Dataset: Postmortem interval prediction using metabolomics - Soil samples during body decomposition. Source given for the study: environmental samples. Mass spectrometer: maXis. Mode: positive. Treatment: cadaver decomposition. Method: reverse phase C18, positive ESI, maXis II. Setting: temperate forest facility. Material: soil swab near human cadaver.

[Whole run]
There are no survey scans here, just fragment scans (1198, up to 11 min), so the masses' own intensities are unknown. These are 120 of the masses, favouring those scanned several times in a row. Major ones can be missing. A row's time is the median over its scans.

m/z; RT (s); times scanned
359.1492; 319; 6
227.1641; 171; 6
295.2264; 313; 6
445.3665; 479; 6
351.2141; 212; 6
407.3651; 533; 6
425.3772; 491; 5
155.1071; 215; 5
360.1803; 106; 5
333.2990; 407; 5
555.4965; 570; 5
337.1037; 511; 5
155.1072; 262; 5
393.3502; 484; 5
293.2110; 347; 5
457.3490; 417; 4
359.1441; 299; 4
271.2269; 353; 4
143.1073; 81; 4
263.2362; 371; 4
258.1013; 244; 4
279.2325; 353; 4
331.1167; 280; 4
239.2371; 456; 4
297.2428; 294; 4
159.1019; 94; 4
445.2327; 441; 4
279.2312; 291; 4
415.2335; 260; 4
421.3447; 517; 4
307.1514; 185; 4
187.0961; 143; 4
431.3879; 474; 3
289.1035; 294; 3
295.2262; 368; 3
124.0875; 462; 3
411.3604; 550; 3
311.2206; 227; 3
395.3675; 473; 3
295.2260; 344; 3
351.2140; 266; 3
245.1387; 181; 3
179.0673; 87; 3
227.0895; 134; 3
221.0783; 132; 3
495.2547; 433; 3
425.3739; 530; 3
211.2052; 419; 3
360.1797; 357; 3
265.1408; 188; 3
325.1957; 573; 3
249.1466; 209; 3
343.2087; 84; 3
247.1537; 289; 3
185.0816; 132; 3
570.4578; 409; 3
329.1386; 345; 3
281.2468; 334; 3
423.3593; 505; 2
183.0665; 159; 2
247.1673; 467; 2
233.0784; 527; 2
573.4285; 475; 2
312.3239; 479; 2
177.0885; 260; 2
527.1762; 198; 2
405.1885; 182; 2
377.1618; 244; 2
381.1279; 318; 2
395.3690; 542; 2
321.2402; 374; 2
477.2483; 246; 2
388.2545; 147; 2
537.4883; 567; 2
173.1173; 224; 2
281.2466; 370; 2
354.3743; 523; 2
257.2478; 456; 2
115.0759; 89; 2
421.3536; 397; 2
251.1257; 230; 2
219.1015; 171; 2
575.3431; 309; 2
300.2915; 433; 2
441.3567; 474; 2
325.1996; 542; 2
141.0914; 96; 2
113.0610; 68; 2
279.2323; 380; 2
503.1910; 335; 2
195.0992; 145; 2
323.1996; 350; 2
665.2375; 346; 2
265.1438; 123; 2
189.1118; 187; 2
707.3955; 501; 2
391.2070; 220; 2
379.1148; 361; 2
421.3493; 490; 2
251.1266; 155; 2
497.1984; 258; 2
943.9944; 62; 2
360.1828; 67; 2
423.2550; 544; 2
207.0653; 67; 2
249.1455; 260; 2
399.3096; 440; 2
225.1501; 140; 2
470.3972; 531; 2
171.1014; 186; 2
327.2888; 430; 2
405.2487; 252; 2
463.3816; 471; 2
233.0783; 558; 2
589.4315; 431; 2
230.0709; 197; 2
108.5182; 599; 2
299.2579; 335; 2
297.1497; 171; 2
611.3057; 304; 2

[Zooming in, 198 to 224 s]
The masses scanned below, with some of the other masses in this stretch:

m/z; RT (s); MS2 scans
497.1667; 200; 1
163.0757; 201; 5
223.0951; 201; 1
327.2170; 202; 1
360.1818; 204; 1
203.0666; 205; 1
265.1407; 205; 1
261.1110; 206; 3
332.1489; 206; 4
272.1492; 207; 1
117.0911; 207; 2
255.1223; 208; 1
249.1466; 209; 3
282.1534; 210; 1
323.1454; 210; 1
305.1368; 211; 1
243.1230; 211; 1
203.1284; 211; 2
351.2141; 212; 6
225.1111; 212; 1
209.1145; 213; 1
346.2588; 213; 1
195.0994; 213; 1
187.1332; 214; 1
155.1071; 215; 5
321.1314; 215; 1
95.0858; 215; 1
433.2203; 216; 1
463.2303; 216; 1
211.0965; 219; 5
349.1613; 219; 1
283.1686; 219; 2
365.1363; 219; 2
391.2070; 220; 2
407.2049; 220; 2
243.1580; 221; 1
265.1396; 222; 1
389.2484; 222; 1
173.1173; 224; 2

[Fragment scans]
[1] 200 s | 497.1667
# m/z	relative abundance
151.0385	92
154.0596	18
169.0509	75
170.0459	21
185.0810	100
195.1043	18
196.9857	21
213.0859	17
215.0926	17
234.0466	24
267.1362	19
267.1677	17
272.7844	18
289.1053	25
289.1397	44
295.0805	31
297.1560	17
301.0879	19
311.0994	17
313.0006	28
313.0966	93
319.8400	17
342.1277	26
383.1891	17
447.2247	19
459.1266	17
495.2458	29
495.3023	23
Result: Ion formula probably C23H29O12+.

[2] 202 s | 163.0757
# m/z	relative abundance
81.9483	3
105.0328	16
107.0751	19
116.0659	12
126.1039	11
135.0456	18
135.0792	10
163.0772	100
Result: Ion formula probably C10H11O2+. This scan alone may not settle the call.

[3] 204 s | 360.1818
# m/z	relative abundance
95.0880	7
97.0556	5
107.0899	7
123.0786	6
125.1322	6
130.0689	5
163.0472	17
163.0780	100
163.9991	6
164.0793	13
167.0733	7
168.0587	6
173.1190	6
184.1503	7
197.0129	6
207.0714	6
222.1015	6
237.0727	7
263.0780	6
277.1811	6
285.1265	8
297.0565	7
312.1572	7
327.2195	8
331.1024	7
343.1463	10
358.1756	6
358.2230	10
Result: Ion formula probably C20H26NO5+. This scan alone may not settle the call. Much of the strong signal is not assigned to this ion.

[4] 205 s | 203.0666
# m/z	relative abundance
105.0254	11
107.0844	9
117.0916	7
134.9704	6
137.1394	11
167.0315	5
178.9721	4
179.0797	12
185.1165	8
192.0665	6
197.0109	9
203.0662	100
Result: The ion is C10H12NaO3+. This ion alone may not settle the call.

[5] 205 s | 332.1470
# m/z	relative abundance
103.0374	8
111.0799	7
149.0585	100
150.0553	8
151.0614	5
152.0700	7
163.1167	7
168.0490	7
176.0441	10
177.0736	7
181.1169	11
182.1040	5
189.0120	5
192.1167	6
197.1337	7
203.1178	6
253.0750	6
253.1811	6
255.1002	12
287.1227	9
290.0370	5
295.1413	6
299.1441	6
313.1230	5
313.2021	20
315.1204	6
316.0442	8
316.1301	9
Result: Ion formula probably C18H22NO5+. Confidence 0.54.
Peaks: 103.0374 C4H7O3+; 111.0799 C7H11O+; 149.0585 C9H9O2+; 150.0553 C8H8NO2+; 152.0700 C8H10NO2+; 177.0736 C7H13O5+; 182.1040 C6H16NO5+; 197.1337 C15H17+; 255.1002 C16H15O3+ loss of C2H7NO2; 315.1204 C18H19O5+ loss of NH3

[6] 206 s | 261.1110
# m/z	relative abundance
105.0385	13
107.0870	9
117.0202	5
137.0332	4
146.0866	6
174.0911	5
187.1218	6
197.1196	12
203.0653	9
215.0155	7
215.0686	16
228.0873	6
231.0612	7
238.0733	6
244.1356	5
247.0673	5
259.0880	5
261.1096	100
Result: Ion formula probably C13H18NaO4+. This ion alone may not settle the call.

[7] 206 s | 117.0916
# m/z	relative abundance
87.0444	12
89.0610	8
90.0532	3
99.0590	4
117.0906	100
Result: Likely formula C6H12O2 ([M+H]+, ion C6H13O2+). Confidence 0.75.
Peaks: 87.0444 C4H7O2+ loss of C2H6; 89.0610 C4H9O2+ loss of C2H4; 117.0906 C6H13O2+ precursor
Chance of each structure for C6H12O2 [M+H]+: ethyl butanoate, CCCC(=O)OCC: 0.25; 1-hydroperoxy-3-methylcyclopentane, CC1CCC(OO)C1: 0.10; Ethyl isobutyrate, CCOC(=O)C(C)C: 0.06; something else: 0.59

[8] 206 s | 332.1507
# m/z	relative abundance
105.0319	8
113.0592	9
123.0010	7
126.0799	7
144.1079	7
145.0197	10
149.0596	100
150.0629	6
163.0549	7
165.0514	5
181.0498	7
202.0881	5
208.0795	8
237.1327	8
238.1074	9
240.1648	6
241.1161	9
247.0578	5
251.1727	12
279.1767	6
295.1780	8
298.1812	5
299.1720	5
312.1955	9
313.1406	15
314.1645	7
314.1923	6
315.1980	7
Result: Ion formula probably C18H22NO5+. This scan alone may not settle the call. Confidence 0.81.
Peaks: 105.0319 C7H5O+; 113.0592 C6H9O2+; 149.0596 C9H9O2+; 163.0549 C13H7+; 181.0498 C9H9O4+; 202.0881 C12H12NO2+; 238.1074 C12H16NO4+ loss of C6H6O; 247.0578 C13H11O5+ loss of C5H11N

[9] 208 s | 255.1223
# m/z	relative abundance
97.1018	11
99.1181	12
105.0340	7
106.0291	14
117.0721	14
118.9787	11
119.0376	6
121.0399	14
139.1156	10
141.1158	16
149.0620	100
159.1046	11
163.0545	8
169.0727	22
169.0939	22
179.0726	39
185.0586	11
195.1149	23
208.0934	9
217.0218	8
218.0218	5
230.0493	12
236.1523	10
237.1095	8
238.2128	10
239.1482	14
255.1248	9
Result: The ion is C13H19O5+. This scan alone may not settle the call. Much of the strong signal is not assigned to this ion.

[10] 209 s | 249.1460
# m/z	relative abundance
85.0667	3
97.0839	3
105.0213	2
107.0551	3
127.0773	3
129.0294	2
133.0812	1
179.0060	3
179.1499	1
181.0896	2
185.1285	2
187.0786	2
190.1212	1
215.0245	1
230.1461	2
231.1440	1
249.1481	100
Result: Ion formula probably C13H22NaO3+. This ion alone may not settle the call.

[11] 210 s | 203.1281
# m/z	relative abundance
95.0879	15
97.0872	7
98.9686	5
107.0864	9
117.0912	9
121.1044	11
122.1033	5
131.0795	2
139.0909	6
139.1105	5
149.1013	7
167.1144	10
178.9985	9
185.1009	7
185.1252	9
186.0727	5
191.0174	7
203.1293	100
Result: The ion is C10H19O4+. This scan alone may not settle the call.

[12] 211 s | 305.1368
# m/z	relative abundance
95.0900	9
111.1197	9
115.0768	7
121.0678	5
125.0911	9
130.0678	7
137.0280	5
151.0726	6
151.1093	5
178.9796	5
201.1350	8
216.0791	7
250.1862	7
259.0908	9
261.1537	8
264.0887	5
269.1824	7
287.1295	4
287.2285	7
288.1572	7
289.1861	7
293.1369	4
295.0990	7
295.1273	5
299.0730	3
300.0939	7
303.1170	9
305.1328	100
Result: Ion formula probably C15H22NaO5+. The call may need more than this one scan.

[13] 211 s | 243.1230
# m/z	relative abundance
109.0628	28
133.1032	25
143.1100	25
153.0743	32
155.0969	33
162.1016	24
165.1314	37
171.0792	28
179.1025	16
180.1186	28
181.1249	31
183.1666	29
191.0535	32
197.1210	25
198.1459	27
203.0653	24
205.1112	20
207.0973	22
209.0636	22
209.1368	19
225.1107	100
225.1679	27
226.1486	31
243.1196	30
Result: Ion formula probably C12H19O5+. This scan alone may not settle the call. Much of the strong signal is not assigned to this ion.

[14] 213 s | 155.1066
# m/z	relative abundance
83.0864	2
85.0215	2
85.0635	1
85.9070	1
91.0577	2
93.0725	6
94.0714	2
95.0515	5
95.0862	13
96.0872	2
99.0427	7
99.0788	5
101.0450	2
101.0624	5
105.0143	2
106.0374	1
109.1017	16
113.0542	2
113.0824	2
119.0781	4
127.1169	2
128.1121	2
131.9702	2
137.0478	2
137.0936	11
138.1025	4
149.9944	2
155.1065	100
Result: The ion is C9H15O2+.

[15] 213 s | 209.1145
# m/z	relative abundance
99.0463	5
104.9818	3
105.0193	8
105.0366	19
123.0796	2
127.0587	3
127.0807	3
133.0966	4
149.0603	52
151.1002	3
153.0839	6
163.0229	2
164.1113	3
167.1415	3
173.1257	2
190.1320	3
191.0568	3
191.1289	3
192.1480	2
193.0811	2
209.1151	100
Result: Ion formula probably C12H17O3+. This scan alone may not settle the call. Confidence 0.79.
Peaks: 123.0796 C8H11O+ loss of C4H6O2; 149.0603 C9H9O2+ loss of C3H8O; 209.1151 C12H17O3+ precursor
Chance of each structure for C12H16O3 [M+H]+: 2-propan-2-yloxyethyl benzoate, CC(C)OCCOC(=O)c1ccccc1: 0.10; something else: 0.90

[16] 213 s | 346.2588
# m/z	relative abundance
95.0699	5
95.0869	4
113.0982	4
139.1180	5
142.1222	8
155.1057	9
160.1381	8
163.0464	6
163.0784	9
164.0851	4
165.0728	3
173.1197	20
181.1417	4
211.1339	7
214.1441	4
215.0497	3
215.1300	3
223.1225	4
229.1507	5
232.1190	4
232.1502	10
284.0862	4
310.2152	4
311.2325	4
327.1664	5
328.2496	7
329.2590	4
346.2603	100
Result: Ion formula probably C18H36NO5+. The call may need more than this one scan.

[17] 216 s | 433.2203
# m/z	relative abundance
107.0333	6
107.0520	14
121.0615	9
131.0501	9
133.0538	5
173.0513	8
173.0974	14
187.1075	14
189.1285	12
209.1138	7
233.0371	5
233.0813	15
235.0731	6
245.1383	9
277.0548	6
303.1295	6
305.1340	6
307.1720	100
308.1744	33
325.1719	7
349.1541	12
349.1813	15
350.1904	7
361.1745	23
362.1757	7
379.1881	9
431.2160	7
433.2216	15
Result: Likely formula C24H32O7 ([M+H]+, ion C24H33O7+). This scan alone may not settle the call. Confidence 0.90.
Peaks: 107.0333 C3H7O4+; 131.0501 C9H7O+; 173.0974 C12H13O+; 189.1285 C13H17O+; 233.0813 C13H13O4+; 235.0731 C16H11O2+; 245.1383 C12H21O5+; 349.1813 C23H25O3+; 379.1881 C24H27O4+ loss of 3 H2O; 433.2216 C24H33O7+ precursor

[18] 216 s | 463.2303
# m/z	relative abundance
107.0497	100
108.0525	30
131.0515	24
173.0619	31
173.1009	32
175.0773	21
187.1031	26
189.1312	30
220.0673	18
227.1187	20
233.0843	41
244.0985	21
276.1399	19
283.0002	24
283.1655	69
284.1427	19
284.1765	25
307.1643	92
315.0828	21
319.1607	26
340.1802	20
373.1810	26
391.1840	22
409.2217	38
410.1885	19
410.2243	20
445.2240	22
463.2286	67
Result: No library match. Formula: undetermined. Mass differences fit H2O to 445.2240, C6H12O6 to 283.1655.

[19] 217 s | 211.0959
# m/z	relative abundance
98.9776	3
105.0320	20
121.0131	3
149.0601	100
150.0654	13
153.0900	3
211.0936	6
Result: [M+H]+ of C11H14O4, probably 2-(2-Hydroxyethoxy)ethyl benzoate, O=C(OCCOCCO)c1ccccc1. Confidence 0.77. Class: Benzene and substituted derivatives. This scan alone may not settle the call.
Peaks: 105.0320 C7H5O+ benzoyl; 149.0601 C9H9O2+ loss of C2H6O2
Chance of each structure for C11H14O4 [M+H]+: 2-(2-Hydroxyethoxy)ethyl benzoate, O=C(OCCOCCO)c1ccccc1: 0.77; something else: 0.23

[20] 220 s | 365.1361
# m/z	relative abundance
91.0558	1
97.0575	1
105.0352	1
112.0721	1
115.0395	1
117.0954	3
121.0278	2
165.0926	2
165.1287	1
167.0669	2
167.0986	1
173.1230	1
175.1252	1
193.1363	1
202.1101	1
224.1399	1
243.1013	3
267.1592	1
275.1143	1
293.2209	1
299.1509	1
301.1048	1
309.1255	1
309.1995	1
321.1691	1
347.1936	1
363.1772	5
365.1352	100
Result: The ion is C20H22NaO5+. This ion alone may not settle the call.

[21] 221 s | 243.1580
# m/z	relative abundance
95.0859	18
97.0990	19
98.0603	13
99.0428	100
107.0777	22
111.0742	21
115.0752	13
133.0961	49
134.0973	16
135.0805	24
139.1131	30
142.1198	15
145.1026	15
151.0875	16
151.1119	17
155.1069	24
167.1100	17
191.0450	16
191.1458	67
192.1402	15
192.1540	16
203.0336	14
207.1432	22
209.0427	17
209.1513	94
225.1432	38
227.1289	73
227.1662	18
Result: Ion formula probably C13H23O4+. Much of the strong signal is not assigned to this ion.

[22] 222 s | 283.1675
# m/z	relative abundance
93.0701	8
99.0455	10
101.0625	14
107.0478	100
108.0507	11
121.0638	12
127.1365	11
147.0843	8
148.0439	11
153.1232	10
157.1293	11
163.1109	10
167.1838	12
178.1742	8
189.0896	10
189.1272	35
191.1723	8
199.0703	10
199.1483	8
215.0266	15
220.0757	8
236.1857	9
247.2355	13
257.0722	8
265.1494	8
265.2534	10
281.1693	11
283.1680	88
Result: Ion formula probably C19H23O2+. Confidence 0.59.
Peaks: 93.0701 C7H9+; 99.0455 C5H7O2+; 107.0478 C7H7O+; 121.0638 C8H9O+; 163.1109 C11H15O+; 189.0896 C12H13O2+ loss of C7H10; 189.1272 C13H17O+ loss of C6H6O; 199.1483 C15H19+ loss of C4H4O2; 283.1680 C19H23O2+ precursor
Chance of each structure for C19H22O2 [M+H]+: 4-[1-(4-hydroxyphenyl)-4-methylcyclohexyl]phenol, CC1CCC(c2ccc(O)cc2)(c2ccc(O)cc2)CC1: 0.06; 4-[1-(4-hydroxyphenyl)-3-methylcyclohexyl]phenol, CC1CCCC(c2ccc(O)cc2)(c2ccc(O)cc2)C1: 0.05; something else: 0.89

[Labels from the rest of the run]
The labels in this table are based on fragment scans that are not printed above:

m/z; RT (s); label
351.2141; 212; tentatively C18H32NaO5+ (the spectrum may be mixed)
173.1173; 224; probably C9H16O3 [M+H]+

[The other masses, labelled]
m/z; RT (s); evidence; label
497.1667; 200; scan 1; tentatively C23H29O12+
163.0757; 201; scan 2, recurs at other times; tentatively C10H11O2+ (perhaps background, or a peak's tail)
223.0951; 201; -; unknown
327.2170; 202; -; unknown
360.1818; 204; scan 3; tentatively C20H26NO5+ (the spectrum may be mixed)
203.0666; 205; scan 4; probably C10H12NaO3+
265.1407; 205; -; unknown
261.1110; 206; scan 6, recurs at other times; tentatively C13H18NaO4+ (perhaps background, or a peak's tail)
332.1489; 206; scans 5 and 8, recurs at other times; tentatively C18H22NO5+ (perhaps background, or a peak's tail)
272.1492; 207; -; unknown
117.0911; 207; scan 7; probably C6H12O2 [M+H]+
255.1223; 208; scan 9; probably C13H19O5+ (the spectrum may be mixed)
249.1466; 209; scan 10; tentatively C13H22NaO3+
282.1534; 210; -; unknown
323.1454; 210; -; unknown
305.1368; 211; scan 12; tentatively C15H22NaO5+
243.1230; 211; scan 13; tentatively C12H19O5+ (the spectrum may be mixed)
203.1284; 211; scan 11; probably C10H19O4+
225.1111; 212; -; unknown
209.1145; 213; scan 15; tentatively C12H17O3+
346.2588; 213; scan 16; tentatively C18H36NO5+
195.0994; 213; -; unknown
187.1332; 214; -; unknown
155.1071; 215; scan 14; probably C9H15O2+
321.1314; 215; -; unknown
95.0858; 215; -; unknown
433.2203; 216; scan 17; probably C24H32O7 [M+H]+
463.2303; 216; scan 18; unknown
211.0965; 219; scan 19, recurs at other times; likely 2-(2-Hydroxyethoxy)ethyl benzoate, C11H14O4 [M+H]+, usually a lab contaminant (perhaps background, or a peak's tail)
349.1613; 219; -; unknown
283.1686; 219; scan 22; tentatively C19H23O2+
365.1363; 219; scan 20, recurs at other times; probably C20H22NaO5+ (perhaps background, or a peak's tail)
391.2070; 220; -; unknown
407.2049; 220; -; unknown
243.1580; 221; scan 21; tentatively C13H23O4+ (the spectrum may be mixed)
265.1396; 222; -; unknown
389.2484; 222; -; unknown